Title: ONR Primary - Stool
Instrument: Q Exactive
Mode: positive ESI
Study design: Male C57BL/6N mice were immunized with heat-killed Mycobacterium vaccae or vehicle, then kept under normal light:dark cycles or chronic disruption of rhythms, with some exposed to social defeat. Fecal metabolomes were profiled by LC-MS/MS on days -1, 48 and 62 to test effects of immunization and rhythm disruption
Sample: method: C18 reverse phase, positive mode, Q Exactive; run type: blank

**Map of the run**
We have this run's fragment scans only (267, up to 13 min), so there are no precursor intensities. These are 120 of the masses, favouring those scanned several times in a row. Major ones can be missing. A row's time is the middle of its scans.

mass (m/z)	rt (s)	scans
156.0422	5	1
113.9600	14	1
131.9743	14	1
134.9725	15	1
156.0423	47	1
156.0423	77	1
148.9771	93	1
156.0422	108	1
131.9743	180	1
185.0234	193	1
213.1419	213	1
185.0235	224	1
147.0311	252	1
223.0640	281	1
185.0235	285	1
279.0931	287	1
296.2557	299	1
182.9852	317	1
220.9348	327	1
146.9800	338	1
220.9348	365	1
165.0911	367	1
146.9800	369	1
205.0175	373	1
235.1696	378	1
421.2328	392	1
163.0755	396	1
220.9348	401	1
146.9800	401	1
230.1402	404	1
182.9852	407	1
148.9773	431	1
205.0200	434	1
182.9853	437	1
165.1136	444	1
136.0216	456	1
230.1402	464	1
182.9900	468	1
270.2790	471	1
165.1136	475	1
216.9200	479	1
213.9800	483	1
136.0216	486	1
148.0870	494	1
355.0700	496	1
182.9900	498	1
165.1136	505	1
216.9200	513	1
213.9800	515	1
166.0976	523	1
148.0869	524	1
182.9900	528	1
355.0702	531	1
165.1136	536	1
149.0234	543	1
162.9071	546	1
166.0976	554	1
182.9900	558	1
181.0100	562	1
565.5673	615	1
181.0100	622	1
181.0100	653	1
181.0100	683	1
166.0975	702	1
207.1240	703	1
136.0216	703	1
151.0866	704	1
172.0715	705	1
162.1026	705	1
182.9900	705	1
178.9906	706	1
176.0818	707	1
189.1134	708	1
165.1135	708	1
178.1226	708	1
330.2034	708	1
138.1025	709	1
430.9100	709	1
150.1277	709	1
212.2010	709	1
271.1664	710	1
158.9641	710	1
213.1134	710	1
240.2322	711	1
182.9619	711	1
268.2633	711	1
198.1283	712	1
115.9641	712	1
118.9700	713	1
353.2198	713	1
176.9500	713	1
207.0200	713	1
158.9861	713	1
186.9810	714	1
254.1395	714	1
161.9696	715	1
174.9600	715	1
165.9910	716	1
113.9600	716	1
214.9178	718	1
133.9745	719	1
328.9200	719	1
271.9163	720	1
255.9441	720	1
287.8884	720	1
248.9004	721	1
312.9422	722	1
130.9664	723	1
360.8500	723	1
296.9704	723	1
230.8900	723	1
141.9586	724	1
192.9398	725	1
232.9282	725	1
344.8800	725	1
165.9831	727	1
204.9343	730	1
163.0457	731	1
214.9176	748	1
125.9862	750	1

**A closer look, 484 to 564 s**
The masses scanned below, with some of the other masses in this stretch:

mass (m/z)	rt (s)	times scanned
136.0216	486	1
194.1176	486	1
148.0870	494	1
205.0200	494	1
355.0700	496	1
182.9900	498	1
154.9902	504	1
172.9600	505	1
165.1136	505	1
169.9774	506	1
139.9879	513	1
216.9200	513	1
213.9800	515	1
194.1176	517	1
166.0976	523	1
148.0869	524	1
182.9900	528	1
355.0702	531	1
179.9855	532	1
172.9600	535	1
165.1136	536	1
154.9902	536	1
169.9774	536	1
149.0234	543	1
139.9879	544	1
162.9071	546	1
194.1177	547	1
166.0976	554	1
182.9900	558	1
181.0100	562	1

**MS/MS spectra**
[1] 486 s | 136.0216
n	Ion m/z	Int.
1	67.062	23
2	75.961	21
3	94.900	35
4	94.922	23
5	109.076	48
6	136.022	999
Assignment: Best ion formula, uncertain: C7H6NS+.

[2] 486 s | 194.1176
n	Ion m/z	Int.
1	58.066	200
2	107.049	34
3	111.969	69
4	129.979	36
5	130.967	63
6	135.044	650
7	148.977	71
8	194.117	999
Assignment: Ion formula C11H16NO2+; adduct and structure open. A better scan would help confirm this.
Structure candidates for C11H16NO2 [M]+, most likely first: (4-carboxyphenyl)methyl-trimethylazanium, C[N+](C)(C)Cc1ccc(C(=O)O)cc1 (47%); not listed (53%)
Peaks: m/z 58.066 C3H8N+; m/z 107.049 C7H7O+ loss of C4H9NO; m/z 135.044 C8H7O2+ loss of C3H9N; m/z 194.117 C11H16NO2+ (precursor)

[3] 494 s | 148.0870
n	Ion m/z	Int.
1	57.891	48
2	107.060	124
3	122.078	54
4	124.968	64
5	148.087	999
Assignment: Best ion formula, uncertain: C8H10N3+.

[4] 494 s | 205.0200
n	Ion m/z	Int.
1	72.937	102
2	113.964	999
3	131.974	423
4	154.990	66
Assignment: Likely inorganic or metal-containing ion.

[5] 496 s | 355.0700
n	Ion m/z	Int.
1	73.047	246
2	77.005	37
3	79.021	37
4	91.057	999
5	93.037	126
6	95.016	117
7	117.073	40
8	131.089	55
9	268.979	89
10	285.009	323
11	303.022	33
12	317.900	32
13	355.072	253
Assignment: Likely siloxane background ion.

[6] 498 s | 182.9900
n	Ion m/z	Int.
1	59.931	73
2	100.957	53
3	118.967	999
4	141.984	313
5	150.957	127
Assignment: Likely inorganic or metal-containing ion.

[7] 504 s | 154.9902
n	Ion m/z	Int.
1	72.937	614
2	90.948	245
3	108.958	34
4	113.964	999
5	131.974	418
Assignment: Likely inorganic or metal-containing ion.

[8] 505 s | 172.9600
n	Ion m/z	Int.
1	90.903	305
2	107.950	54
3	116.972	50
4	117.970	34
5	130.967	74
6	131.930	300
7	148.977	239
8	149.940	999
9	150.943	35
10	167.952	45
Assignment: Likely inorganic or metal-containing ion.

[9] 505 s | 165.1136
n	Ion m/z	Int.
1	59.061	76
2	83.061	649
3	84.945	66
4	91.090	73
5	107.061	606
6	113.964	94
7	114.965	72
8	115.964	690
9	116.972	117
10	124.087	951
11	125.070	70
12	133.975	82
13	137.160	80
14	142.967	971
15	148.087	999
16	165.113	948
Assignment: Best ion formula, uncertain: C8H13N4+.
Peaks: m/z 59.061 C2H7N2+; m/z 83.061 C4H7N2+ loss of C4H6N2; m/z 107.061 C6H7N2+ loss of C2H6N2; m/z 124.087 C6H10N3+ loss of C2H3N; m/z 148.087 C8H10N3+ loss of NH3; m/z 165.113 C8H13N4+ (precursor)

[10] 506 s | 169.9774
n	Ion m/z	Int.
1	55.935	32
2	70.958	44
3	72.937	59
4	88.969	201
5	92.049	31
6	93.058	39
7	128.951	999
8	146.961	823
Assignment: Likely inorganic or metal-containing ion.

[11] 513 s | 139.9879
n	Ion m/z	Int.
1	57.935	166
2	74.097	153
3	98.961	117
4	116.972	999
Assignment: Likely inorganic or metal-containing ion.

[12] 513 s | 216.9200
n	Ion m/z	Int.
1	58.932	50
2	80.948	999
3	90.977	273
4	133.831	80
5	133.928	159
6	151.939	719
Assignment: Likely inorganic or metal-containing ion.

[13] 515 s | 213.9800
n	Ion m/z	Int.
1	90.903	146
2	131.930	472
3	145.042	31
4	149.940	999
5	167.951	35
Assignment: Likely inorganic or metal-containing ion.

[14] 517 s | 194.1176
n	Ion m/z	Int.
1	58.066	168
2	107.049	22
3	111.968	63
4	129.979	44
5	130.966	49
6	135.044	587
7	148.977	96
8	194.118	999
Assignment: Ion formula C11H16NO2+; adduct and structure open. A better scan would help confirm this.
Structure candidates for C11H16NO2 [M]+, most likely first: (4-carboxyphenyl)methyl-trimethylazanium, C[N+](C)(C)Cc1ccc(C(=O)O)cc1 (47%); not listed (53%)
Peaks: m/z 58.066 C3H8N+; m/z 135.044 C8H7O2+ loss of C3H9N; m/z 194.118 C11H16NO2+ (precursor)

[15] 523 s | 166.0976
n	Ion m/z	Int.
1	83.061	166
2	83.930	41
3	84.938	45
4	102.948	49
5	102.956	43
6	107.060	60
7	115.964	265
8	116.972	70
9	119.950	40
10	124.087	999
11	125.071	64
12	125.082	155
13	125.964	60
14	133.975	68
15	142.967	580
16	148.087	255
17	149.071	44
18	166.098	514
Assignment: Ion C8H12N3O+, likely [M+H]+ of C8H11N3O; structure open.
Peaks: m/z 83.061 C4H7N2+ loss of C4H5NO; m/z 107.060 C6H7N2+ loss of C2H5NO; m/z 124.087 C6H10N3+ loss of C2H2O; m/z 125.071 C6H9N2O+ loss of C2H3N; m/z 148.087 C8H10N3+ loss of H2O; m/z 149.071 C8H9N2O+ loss of NH3; m/z 166.098 C8H12N3O+ (precursor)

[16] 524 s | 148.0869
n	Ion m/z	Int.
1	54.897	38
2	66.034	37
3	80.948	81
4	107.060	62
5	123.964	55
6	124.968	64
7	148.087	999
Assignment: Best ion formula, uncertain: C8H10N3+.

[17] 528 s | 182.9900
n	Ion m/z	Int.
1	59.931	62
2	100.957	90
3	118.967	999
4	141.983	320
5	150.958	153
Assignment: Likely inorganic or metal-containing ion.

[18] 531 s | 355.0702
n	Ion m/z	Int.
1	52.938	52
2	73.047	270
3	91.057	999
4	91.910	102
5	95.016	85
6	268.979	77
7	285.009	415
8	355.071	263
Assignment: Likely siloxane background ion.

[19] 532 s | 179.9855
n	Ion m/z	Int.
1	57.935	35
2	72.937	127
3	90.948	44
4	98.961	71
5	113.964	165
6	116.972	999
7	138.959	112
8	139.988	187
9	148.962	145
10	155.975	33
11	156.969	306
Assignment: Likely iron adduct ion: FeC5H6N3O+.

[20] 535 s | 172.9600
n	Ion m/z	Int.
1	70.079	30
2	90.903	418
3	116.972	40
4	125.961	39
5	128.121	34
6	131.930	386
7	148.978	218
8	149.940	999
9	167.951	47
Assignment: Likely inorganic or metal-containing ion.

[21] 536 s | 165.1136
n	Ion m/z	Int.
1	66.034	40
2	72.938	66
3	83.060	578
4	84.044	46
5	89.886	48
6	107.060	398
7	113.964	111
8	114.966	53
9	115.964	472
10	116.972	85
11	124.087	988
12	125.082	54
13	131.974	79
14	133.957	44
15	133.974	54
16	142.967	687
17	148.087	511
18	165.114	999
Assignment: Best ion formula, uncertain: C8H13N4+.
Peaks: m/z 66.034 C4H4N+ loss of C4H9N3; m/z 83.060 C4H7N2+ loss of C4H6N2; m/z 107.060 C6H7N2+ loss of C2H6N2; m/z 124.087 C6H10N3+ loss of C2H3N; m/z 125.082 C5H9N4+ loss of C3H4; m/z 148.087 C8H10N3+ loss of NH3; m/z 165.114 C8H13N4+ (precursor)

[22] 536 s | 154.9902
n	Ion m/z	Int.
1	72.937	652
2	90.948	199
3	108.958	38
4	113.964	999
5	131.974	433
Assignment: Likely inorganic or metal-containing ion.

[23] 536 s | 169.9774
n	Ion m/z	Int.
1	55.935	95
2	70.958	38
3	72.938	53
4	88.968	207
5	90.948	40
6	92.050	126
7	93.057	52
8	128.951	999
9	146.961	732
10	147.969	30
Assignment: Likely inorganic or metal-containing ion.

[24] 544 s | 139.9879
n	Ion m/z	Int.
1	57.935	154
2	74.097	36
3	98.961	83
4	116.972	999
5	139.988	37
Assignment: Likely inorganic or metal-containing ion. A better scan would help confirm this.

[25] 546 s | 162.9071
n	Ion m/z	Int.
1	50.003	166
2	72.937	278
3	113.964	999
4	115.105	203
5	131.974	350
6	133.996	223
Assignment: Likely inorganic or metal-containing ion. A better scan would help confirm this.

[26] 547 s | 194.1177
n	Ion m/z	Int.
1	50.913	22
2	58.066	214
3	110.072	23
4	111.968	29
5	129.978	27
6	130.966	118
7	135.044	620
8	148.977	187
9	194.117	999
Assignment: [M]+ of C11H16NO2; best candidate, uncertain: (4-carboxyphenyl)methyl-trimethylazanium, C[N+](C)(C)Cc1ccc(C(=O)O)cc1.
Structure candidates for C11H16NO2 [M]+, most likely first: (4-carboxyphenyl)methyl-trimethylazanium, C[N+](C)(C)Cc1ccc(C(=O)O)cc1 (55%); (3-carboxyphenyl)methyl-trimethylazanium, C[N+](C)(C)Cc1cccc(C(=O)O)c1 (6%); not listed (39%)
Peaks: m/z 58.066 C3H8N+; m/z 135.044 C8H7O2+ loss of C3H9N; m/z 194.117 C11H16NO2+ (precursor)

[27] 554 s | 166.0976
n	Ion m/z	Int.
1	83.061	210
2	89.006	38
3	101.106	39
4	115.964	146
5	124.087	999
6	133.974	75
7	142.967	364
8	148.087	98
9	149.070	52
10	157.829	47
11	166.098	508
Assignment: Ion C8H12N3O+, likely [M+H]+ of C8H11N3O; structure open.
Structure candidates for C8H11N3O [M+H]+, most likely first: N-(1-methyl-2-methylidenepyrimidin-4-yl)acetamide, C=C1N=C(NC(C)=O)C=CN1C (9%); N-(2,4-diaminophenyl)acetamide, CC(=O)Nc1ccc(N)cc1N (5%); CC(=O)Nc1cc(C)cc(N)n1 (in silico) (5%); CC(=O)Nc1nc(N)ccc1C (in silico) (4%); CC(=O)Nc1ccc(C)c(N)n1 (in silico) (4%); not listed (73%)
Peaks: m/z 83.061 C4H7N2+ loss of C4H5NO; m/z 124.087 C6H10N3+ loss of C2H2O; m/z 148.087 C8H10N3+ loss of H2O; m/z 149.070 C8H9N2O+ loss of NH3; m/z 166.098 C8H12N3O+ (precursor)

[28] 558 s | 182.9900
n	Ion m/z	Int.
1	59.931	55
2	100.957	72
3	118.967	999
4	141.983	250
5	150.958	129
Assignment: Likely inorganic or metal-containing ion.

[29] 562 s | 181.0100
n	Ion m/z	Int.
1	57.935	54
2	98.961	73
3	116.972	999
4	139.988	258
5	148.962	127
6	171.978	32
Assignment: Likely inorganic or metal-containing ion.

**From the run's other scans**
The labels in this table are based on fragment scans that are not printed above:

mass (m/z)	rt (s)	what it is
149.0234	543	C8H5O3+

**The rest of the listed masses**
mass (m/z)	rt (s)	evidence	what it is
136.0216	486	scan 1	tentatively C7H6NS+
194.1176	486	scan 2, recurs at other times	probably C11H16NO2+ (perhaps background, or a peak's tail)
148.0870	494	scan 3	tentatively C8H10N3+
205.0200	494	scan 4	probably an inorganic or metal-containing ion
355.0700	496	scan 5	probably a siloxane background ion
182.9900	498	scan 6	probably an inorganic or metal-containing ion
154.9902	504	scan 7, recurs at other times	probably an inorganic or metal-containing ion (perhaps background, or a peak's tail)
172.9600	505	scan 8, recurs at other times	probably an inorganic or metal-containing ion (perhaps background, or a peak's tail)
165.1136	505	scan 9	tentatively C8H13N4+
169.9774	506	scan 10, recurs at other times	probably an inorganic or metal-containing ion (perhaps background, or a peak's tail)
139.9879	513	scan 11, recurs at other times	probably an inorganic or metal-containing ion (perhaps background, or a peak's tail)
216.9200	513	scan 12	probably an inorganic or metal-containing ion
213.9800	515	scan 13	probably an inorganic or metal-containing ion
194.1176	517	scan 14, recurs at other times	probably C11H16NO2+ (perhaps background, or a peak's tail)
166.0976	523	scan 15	probably C8H11N3O [M+H]+
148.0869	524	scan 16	tentatively C8H10N3+
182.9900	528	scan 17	probably an inorganic or metal-containing ion
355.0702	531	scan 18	probably a siloxane background ion
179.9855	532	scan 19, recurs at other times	probably an iron adduct ion (perhaps background, or a peak's tail)
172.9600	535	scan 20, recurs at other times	probably an inorganic or metal-containing ion (perhaps background, or a peak's tail)
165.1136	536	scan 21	tentatively C8H13N4+
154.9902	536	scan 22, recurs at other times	probably an inorganic or metal-containing ion (perhaps background, or a peak's tail)
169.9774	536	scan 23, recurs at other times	probably an inorganic or metal-containing ion (perhaps background, or a peak's tail)
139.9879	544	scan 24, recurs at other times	probably an inorganic or metal-containing ion (perhaps background, or a peak's tail)
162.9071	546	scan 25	probably an inorganic or metal-containing ion
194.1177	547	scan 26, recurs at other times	tentatively (4-carboxyphenyl)methyl-trimethylazanium, C11H16NO2 [M]+, usually a lab contaminant (perhaps background, or a peak's tail)
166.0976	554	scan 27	probably C8H11N3O [M+H]+
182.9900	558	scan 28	probably an inorganic or metal-containing ion
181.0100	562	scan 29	probably an inorganic or metal-containing ion